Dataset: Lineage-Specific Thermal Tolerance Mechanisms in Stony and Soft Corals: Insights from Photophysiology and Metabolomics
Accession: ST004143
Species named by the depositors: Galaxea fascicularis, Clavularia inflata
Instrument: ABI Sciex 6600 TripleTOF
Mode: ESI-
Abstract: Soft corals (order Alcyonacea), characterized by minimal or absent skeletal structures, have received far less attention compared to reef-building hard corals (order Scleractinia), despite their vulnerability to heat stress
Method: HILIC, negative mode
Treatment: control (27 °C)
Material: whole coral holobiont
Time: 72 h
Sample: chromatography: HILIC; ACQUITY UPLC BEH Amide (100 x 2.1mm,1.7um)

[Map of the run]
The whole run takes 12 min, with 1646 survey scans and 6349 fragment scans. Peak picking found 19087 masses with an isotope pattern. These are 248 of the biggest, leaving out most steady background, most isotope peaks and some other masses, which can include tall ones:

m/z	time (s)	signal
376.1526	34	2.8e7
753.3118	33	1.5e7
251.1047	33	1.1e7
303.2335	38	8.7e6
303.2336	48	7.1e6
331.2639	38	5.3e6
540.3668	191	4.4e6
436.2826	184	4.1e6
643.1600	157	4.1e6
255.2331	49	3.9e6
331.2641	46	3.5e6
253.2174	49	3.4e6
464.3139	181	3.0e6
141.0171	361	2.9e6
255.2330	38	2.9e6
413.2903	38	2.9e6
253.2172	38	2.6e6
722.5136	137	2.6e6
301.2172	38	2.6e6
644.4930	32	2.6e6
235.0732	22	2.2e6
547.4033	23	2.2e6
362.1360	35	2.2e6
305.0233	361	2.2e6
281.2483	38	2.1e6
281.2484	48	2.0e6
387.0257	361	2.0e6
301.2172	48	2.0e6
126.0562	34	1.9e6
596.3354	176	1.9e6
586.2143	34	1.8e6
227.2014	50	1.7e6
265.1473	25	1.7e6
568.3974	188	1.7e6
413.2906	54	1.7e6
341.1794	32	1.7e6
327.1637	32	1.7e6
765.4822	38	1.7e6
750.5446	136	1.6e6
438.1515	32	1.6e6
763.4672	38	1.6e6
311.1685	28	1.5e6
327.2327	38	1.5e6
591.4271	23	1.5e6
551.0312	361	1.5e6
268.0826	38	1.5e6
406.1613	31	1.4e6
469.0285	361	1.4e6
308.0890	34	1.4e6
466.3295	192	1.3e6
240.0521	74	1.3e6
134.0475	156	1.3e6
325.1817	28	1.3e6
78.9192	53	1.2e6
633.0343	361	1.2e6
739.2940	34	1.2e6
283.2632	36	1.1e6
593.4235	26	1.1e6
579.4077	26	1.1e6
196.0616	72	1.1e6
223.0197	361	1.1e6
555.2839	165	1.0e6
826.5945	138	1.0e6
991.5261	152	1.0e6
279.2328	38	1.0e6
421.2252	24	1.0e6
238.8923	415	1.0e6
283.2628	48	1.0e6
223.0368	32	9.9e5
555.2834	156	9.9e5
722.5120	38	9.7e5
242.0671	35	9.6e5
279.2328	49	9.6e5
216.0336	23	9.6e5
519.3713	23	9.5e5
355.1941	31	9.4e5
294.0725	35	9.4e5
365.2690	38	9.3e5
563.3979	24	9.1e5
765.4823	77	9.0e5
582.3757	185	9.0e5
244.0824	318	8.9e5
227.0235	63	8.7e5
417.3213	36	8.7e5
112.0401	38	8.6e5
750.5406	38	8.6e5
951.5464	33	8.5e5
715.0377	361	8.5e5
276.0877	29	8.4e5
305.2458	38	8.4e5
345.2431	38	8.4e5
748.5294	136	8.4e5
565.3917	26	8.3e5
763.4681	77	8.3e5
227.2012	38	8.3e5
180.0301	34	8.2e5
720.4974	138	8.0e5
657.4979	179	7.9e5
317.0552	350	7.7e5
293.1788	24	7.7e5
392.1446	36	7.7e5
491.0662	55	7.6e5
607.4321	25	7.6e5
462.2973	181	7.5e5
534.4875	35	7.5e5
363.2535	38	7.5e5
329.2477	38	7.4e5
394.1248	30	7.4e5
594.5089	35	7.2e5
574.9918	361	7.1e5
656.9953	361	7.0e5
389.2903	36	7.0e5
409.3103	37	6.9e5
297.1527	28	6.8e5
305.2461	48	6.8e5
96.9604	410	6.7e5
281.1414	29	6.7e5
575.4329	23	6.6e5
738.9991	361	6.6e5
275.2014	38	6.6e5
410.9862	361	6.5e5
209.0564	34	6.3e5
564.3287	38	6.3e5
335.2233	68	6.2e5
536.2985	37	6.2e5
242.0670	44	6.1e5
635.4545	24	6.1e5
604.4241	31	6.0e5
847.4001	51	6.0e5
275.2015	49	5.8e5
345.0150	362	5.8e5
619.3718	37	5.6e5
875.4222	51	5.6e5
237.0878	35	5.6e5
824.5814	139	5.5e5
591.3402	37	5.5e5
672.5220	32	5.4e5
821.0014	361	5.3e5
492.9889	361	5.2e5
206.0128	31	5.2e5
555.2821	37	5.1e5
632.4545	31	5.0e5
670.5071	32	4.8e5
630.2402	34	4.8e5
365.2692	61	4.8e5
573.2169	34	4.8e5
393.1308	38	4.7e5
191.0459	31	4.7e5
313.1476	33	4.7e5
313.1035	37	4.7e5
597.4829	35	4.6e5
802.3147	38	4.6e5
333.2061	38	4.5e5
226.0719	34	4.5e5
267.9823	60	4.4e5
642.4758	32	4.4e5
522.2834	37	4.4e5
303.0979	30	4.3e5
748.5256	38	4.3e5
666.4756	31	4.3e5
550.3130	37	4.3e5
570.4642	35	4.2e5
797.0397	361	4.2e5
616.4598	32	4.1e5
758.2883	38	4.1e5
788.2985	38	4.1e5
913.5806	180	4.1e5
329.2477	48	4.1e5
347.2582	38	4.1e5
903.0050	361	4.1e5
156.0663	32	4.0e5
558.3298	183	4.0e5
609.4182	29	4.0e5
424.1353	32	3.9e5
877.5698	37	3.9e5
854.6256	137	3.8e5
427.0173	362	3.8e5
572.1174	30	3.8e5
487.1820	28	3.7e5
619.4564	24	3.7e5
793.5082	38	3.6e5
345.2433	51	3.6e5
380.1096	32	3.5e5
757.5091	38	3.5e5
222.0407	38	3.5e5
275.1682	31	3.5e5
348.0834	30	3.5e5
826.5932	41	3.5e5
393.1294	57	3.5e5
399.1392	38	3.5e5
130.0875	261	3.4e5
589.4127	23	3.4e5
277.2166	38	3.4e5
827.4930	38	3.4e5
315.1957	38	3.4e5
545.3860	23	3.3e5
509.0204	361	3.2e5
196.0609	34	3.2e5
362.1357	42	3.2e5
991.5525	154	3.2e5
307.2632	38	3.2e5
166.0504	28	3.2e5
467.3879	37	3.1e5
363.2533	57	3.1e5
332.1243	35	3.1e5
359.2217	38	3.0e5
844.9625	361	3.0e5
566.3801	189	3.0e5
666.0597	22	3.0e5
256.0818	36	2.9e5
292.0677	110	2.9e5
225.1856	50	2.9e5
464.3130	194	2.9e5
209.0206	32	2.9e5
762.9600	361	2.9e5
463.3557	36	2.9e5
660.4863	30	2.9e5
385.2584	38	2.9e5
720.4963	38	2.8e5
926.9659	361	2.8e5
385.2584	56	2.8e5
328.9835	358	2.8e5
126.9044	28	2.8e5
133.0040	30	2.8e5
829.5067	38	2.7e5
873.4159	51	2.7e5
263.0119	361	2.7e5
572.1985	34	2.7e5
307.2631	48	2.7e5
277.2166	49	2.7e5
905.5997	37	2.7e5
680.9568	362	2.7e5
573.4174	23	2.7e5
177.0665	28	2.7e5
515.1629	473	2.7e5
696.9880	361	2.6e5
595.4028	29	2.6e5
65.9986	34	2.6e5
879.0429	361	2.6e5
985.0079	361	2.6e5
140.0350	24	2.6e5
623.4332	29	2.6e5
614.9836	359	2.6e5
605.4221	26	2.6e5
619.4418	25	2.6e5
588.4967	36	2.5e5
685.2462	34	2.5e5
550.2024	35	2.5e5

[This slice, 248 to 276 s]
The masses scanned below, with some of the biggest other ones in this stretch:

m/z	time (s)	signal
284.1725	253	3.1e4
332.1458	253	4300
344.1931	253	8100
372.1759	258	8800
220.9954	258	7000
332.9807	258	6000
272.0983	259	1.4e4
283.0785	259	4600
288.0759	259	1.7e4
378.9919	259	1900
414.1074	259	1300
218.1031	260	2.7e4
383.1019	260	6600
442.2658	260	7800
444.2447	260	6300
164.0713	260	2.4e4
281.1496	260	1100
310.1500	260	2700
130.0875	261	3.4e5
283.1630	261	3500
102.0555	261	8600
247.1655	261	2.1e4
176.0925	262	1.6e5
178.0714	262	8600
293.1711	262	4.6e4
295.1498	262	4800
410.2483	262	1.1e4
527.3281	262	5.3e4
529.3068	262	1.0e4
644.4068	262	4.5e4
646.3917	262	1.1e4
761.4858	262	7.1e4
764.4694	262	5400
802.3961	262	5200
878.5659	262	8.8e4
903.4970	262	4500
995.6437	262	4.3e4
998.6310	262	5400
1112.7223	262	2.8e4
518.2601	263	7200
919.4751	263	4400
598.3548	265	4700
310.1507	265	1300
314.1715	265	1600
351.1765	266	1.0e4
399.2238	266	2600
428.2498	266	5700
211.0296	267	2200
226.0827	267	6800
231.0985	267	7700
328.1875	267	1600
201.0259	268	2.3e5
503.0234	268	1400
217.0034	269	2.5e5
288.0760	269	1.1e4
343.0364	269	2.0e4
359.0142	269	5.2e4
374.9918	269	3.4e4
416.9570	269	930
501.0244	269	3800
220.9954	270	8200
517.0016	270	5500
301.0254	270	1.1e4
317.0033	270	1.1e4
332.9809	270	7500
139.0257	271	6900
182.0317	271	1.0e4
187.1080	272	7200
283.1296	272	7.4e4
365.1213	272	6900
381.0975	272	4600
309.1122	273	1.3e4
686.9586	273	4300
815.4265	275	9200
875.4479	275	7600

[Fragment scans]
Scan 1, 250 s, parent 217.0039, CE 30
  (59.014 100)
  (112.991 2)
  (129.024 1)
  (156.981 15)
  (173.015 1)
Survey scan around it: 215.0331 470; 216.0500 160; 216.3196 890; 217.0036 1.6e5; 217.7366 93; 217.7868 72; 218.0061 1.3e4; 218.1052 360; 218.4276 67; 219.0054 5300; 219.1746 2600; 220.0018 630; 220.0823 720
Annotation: Low-mass fragments fit 59.014 C2H3O2-. Formula candidates: C5H5N4O4S- 0.62; C4H11O6P2- 0.38. If right, neutral C5H6N4O4S, [M-H]-. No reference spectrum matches.

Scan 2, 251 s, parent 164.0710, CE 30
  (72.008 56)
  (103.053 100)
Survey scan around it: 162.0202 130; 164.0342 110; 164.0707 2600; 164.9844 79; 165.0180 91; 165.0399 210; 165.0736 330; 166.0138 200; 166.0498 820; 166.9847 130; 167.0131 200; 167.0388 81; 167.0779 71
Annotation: The ion is C9H10NO2-. This scan alone may not settle the call. Some main peaks are unassigned, so the spectrum may be mixed.

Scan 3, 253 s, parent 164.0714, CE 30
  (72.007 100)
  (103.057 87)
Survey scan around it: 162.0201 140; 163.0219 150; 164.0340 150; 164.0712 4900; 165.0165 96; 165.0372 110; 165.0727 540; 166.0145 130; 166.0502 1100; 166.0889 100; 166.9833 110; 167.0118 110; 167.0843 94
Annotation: [M-H]- of C9H11NO2, probably Phenylalanine, NC(Cc1ccccc1)C(=O)O. This scan alone may not settle the call.
Assigned peaks: 72.007 C2H2NO2- (loss of C7H8)
Possible structures for C9H11NO2 [M-H]- (probability): Phenylalanine, NC(Cc1ccccc1)C(=O)O, p=0.80; 2-amino-2-cyclohepta-2,4,6-trien-1-ylacetic acid, NC(C(=O)O)C1C=CC=CC=C1, p=0.04; not listed, p=0.16

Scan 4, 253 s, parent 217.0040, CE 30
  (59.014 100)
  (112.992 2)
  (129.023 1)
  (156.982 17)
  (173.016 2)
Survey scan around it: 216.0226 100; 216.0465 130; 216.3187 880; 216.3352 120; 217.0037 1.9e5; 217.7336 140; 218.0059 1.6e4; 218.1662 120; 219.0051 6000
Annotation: Precursor loses C2H4O2 to 156.982. Low-mass fragments fit 59.014 C2H3O2-. Formula candidates: C5H5N4O4S- 0.23; C4H11O6P2- 0.22. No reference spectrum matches.

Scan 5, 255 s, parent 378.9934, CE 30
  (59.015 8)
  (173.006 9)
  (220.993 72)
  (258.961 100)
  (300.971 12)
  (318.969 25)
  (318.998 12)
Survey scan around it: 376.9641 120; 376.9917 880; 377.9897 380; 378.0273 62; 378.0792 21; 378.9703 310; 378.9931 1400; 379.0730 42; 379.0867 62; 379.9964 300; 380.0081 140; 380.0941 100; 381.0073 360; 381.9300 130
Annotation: Reads as inorganic or metal-containing ion.

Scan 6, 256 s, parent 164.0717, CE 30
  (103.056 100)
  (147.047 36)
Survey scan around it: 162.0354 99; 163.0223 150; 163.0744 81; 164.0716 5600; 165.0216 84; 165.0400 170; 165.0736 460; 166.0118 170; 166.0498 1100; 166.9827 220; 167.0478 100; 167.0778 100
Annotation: Ion C9H10NO2-, likely [M-H]- of C9H11NO2; structure open.
Assigned peaks: 103.056 C8H7- (loss of CH3NO2)
Possible structures for C9H11NO2 [M-H]- (probability): Phenylalanine, NC(Cc1ccccc1)C(=O)O, p=0.13; not listed, p=0.87

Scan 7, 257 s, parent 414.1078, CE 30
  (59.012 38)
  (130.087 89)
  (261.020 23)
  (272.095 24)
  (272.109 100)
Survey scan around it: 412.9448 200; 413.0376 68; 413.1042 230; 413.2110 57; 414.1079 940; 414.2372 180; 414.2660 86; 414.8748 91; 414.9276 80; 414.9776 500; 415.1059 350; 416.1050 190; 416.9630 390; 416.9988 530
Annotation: Low-mass fragments fit 59.012 C2H3O2-. Formula candidates: C23H16N3O5- 0.12. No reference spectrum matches.

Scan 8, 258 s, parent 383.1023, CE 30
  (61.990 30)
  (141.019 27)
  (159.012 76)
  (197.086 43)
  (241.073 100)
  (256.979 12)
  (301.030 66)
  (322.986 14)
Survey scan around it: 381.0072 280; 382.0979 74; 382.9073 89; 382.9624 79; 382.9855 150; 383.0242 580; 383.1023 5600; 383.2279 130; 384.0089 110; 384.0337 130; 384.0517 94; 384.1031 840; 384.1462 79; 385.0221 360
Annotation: Formula candidates: C15H19N4O6S- 0.40. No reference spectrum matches.

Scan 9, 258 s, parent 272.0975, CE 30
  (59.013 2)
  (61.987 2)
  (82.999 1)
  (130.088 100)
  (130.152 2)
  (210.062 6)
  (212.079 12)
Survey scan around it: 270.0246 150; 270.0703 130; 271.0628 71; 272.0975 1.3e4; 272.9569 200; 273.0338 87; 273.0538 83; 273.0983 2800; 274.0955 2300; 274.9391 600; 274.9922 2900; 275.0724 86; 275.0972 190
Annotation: Formula candidates: C8H18NO9- 0.58. If C8H18NO9-: assigned ions: 212.079 C6H14NO7-, 210.062 C6H12NO7-, 130.088 C6H12NO2-. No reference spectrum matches.

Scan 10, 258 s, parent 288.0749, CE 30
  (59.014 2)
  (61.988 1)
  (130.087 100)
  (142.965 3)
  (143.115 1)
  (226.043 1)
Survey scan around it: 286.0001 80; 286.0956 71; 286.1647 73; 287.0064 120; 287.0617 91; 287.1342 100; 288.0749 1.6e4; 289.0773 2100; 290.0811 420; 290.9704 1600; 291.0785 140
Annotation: Formula candidates: C8H18NO8S- 0.69; C8H20NO6P2- 0.21. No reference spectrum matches.

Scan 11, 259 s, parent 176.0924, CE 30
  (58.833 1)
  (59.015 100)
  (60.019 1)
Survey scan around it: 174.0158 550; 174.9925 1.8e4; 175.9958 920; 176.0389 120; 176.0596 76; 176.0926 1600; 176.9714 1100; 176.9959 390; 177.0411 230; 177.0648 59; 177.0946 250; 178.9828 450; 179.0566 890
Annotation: The ion is C7H14NO4-.
Assigned peaks: 59.015 C2H3O2- (loss of C5H11NO2)

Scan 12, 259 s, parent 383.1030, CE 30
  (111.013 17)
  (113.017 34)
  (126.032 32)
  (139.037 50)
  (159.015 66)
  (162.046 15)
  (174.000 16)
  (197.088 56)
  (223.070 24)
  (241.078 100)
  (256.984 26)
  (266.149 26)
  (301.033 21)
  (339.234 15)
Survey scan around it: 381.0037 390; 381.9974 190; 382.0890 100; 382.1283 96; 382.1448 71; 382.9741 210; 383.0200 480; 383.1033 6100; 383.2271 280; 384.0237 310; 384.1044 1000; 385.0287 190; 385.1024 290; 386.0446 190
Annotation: No confident formula. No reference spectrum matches.

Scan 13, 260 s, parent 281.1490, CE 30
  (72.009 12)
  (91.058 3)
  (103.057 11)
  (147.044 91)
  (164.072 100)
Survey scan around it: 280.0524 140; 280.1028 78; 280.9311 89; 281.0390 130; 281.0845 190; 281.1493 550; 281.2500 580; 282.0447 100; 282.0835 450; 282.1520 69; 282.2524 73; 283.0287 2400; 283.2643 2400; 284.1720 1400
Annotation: Formula candidates: C14H21N2O4- 0.81. If right, neutral C14H22N2O4, [M-H]-. If C14H21N2O4-: fragment formulas: 164.072 C9H10NO2-, 147.044 C9H7O2-, 103.057 C8H7-, 72.009 C2H2NO2-. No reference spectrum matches. The spectrum may be mixed.

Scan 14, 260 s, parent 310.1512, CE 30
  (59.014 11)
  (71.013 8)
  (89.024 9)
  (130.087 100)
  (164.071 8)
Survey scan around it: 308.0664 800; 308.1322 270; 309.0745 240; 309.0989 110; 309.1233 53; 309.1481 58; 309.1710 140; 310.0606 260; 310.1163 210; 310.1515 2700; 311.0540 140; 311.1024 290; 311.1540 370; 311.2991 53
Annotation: Ion formula probably C12H24NO8-.
Assigned peaks: 164.071 C9H10NO2-; 130.087 C6H12NO2- (loss of C6H12O6); 89.024 C3H5O3-; 71.013 C3H3O2-; 59.014 C2H3O2-

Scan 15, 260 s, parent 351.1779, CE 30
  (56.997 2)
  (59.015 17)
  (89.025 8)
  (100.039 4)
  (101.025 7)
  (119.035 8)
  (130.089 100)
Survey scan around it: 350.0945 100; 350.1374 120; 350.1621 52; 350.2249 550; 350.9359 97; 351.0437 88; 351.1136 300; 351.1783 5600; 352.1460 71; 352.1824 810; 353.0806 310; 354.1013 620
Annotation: Ion formula probably C14H27N2O8-.
Assigned peaks: 130.089 C6H12NO2-; 119.035 C4H7O4-; 101.025 C4H5O3-; 89.025 C3H5O3-; 59.015 C2H3O2-

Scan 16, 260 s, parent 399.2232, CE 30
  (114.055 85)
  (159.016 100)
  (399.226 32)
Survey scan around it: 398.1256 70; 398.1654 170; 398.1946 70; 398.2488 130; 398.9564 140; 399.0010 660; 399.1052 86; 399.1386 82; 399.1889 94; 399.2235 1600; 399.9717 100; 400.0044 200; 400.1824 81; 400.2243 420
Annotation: Ion C18H31N4O6-, likely [M-H]- of C18H32N4O6; structure open. This scan alone may not settle the call.
Assigned peaks: 399.226 precursor; 114.055 C5H8NO2-

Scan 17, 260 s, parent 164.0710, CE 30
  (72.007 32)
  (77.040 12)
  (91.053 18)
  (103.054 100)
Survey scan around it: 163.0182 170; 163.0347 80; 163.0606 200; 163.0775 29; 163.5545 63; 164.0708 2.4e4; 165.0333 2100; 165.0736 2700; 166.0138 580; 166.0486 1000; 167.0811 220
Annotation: [M-H]- of C9H11NO2, probably Phenylalanine, NC(Cc1ccccc1)C(=O)O. Likely class: Carboxylic acids and derivatives.
Assigned peaks: 103.054 C8H7- (loss of CH3NO2); 77.040 C6H5- from *c1ccccc1; 72.007 C2H2NO2- (loss of C7H8)
Possible structures for C9H11NO2 [M-H]- (probability): Phenylalanine, NC(Cc1ccccc1)C(=O)O, p=0.72; 2-amino-2-cyclohepta-1,4,6-trien-1-ylacetic acid, NC(C(=O)O)C1=CCC=CC=C1, p=0.06; C=C1C=CC=C1CC(N)C(=O)O (in silico), p=0.03; not listed, p=0.19

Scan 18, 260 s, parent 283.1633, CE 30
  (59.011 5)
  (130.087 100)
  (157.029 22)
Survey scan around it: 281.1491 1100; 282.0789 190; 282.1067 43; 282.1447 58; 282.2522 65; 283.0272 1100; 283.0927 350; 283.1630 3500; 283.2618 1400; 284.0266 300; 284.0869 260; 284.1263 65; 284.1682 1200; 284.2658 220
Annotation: Ion C14H23N2O4-, likely [M-H]- of C14H24N2O4; structure open. This scan alone may not settle the call.
Assigned peaks: 130.087 C6H12NO2- (loss of C8H11NO2)

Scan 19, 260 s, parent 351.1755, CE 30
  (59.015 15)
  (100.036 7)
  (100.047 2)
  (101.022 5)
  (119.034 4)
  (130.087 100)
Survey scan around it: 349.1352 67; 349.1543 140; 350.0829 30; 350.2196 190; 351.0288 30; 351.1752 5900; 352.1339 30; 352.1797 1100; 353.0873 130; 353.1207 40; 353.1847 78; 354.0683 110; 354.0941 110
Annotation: Ion formula probably C14H27N2O8-.
Assigned peaks: 130.087 C6H12NO2-; 59.015 C2H3O2-

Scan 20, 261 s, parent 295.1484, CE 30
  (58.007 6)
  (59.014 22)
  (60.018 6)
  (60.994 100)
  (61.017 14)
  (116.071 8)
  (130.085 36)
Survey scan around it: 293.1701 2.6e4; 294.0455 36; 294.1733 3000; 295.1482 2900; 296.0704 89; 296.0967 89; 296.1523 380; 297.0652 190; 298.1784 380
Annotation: Low-mass fragments fit 116.071 C5H10NO2-, 59.014 C2H3O2-. No confident formula. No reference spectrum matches.

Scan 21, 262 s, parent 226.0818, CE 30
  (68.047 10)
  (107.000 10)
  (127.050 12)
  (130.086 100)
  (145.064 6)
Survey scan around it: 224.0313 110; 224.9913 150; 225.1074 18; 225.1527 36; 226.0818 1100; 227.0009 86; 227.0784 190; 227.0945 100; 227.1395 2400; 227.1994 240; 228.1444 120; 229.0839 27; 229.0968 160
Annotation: Formula candidates: C9H12N3O4- 0.20. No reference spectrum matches.

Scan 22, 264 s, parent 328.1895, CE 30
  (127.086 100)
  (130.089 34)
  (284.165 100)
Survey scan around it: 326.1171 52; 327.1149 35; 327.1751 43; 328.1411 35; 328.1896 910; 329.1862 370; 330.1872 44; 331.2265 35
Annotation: Ion formula probably C15H26N3O5-. Another ion of the same compound would help confirm this.
Assigned peaks: 130.089 C6H12NO2- (loss of C9H14N2O3); 127.086 C6H11N2O-

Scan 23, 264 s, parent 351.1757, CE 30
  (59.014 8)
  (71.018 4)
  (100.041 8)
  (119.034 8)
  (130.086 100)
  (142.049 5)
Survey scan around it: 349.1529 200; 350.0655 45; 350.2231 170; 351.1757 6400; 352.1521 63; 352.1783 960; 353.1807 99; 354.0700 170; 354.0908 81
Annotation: Ion formula probably C14H27N2O8-.
Assigned peaks: 142.049 C6H8NO3-; 130.086 C6H12NO2-; 119.034 C4H7O4-; 100.041 C4H6NO2-; 59.014 C2H3O2-

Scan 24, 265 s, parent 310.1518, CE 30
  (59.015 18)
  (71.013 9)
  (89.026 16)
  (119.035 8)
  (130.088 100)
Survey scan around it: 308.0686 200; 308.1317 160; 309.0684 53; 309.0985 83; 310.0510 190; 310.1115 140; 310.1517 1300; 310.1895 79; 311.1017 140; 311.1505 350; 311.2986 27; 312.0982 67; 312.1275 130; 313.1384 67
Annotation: Ion formula probably C12H24NO8-.
Assigned peaks: 130.088 C6H12NO2- (loss of C6H12O6); 119.035 C4H7O4- (loss of C8H17NO4); 71.013 C3H3O2-; 59.015 C2H3O2-

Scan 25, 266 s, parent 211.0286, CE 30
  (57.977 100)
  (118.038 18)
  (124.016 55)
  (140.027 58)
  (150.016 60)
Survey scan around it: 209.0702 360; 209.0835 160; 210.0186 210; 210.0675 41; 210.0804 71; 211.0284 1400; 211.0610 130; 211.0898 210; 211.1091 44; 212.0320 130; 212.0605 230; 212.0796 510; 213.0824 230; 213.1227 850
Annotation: Ion C7H7N4O2S-, likely [M-H]- of C7H8N4O2S; structure open. This scan alone may not settle the call.
Assigned peaks: 124.016 C4H2N3O2- (loss of C3H5NS); 57.977 CNS- (loss of C6H7N3O2)

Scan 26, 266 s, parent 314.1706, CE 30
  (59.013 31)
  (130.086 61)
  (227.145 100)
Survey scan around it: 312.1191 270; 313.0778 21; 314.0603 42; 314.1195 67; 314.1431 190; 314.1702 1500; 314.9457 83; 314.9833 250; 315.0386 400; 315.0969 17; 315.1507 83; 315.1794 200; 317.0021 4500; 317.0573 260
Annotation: Ion formula probably C14H24N3O5-. Some main peaks are unassigned, so the spectrum may be mixed.

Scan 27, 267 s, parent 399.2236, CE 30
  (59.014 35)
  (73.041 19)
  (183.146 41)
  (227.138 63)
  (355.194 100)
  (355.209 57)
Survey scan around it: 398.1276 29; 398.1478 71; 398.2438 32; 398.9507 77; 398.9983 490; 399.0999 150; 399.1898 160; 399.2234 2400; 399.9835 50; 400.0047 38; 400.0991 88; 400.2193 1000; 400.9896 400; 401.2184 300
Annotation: Ion C18H31N4O6-, likely [M-H]- of C18H32N4O6; structure open. This scan alone may not settle the call.
Assigned peaks: 73.041 C2H5N2O-; 59.014 C2H3O2-

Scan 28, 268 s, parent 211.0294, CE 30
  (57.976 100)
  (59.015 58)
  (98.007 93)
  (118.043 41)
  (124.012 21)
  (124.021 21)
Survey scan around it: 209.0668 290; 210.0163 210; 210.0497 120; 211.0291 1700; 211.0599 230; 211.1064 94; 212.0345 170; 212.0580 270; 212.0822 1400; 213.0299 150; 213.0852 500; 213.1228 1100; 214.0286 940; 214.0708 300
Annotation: Ion C7H7N4O2S-, likely [M-H]- of C7H8N4O2S; structure open. This scan alone may not settle the call.
Assigned peaks: 124.021 C6H6NS- (loss of CHN3O2); 98.007 C4H4NS- (loss of C3H3N3O2); 59.015 C2H3O2- (loss of C5H4N4S); 57.976 CNS- (loss of C6H7N3O2)

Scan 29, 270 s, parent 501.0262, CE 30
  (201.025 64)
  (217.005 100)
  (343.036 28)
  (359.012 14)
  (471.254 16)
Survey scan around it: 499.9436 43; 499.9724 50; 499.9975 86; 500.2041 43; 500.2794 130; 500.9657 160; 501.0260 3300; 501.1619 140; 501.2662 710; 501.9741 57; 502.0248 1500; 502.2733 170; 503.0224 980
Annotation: Formula candidates: C22H14O12P- 0.22. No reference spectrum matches.

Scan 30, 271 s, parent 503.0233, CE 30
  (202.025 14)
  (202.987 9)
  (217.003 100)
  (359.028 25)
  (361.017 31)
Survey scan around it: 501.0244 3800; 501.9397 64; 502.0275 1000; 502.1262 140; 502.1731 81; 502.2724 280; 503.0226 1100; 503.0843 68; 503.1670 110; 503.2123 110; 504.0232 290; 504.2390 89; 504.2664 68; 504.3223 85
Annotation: Formula candidates: C12H17N4O14P2- 0.25. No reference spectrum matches.

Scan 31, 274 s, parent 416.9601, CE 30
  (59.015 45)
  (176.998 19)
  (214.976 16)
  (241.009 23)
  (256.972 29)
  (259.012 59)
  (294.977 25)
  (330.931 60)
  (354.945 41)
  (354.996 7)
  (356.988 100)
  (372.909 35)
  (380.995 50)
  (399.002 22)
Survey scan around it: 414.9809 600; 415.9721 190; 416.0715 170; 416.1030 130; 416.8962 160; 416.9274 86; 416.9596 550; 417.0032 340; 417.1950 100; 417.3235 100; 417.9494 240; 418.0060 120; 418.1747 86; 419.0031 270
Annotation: Low-mass fragments fit 59.015 C2H3O2-. Formula candidates: C14H10ClN2O7S2- 0.08. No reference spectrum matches. The spectrum may be mixed.

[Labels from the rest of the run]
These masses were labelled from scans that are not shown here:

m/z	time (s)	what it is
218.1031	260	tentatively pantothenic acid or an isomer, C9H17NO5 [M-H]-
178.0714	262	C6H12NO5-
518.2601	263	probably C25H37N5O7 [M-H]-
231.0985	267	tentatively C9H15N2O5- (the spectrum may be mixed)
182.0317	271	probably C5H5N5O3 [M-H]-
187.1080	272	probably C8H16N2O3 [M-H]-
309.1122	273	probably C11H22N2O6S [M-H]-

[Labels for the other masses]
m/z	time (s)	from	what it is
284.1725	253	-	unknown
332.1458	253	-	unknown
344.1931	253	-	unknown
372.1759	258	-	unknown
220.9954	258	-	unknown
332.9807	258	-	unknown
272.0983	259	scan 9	unknown
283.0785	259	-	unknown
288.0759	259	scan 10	unknown
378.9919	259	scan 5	probably an inorganic or metal-containing ion
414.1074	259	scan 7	unknown
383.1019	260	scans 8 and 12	unknown
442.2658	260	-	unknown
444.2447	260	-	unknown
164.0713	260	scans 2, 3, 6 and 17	likely Phenylalanine, C9H11NO2 [M-H]-
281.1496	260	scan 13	unknown
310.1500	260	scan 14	tentatively C12H24NO8-
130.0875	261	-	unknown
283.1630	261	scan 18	probably C14H24N2O4 [M-H]-
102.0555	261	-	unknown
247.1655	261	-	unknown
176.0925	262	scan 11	C7H14NO4-
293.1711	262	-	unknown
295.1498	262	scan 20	unknown
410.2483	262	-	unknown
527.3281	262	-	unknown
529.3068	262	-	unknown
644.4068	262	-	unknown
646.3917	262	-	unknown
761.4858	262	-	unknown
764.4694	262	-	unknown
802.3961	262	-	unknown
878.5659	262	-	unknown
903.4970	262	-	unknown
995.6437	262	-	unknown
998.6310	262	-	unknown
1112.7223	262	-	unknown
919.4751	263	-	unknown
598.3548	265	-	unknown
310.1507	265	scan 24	tentatively C12H24NO8-
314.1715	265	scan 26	tentatively C14H24N3O5- (the spectrum may be mixed)
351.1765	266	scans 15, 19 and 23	tentatively C14H27N2O8-
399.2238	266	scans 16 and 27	probably C18H32N4O6 [M-H]-
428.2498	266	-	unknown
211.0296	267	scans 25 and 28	probably C7H8N4O2S [M-H]-
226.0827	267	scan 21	unknown
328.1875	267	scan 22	tentatively C15H26N3O5-
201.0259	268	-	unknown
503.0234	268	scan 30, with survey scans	probably an isotope peak of 501.0244
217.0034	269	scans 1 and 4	unknown
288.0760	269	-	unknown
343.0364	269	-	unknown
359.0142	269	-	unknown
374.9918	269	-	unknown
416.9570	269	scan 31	unknown
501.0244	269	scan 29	unknown
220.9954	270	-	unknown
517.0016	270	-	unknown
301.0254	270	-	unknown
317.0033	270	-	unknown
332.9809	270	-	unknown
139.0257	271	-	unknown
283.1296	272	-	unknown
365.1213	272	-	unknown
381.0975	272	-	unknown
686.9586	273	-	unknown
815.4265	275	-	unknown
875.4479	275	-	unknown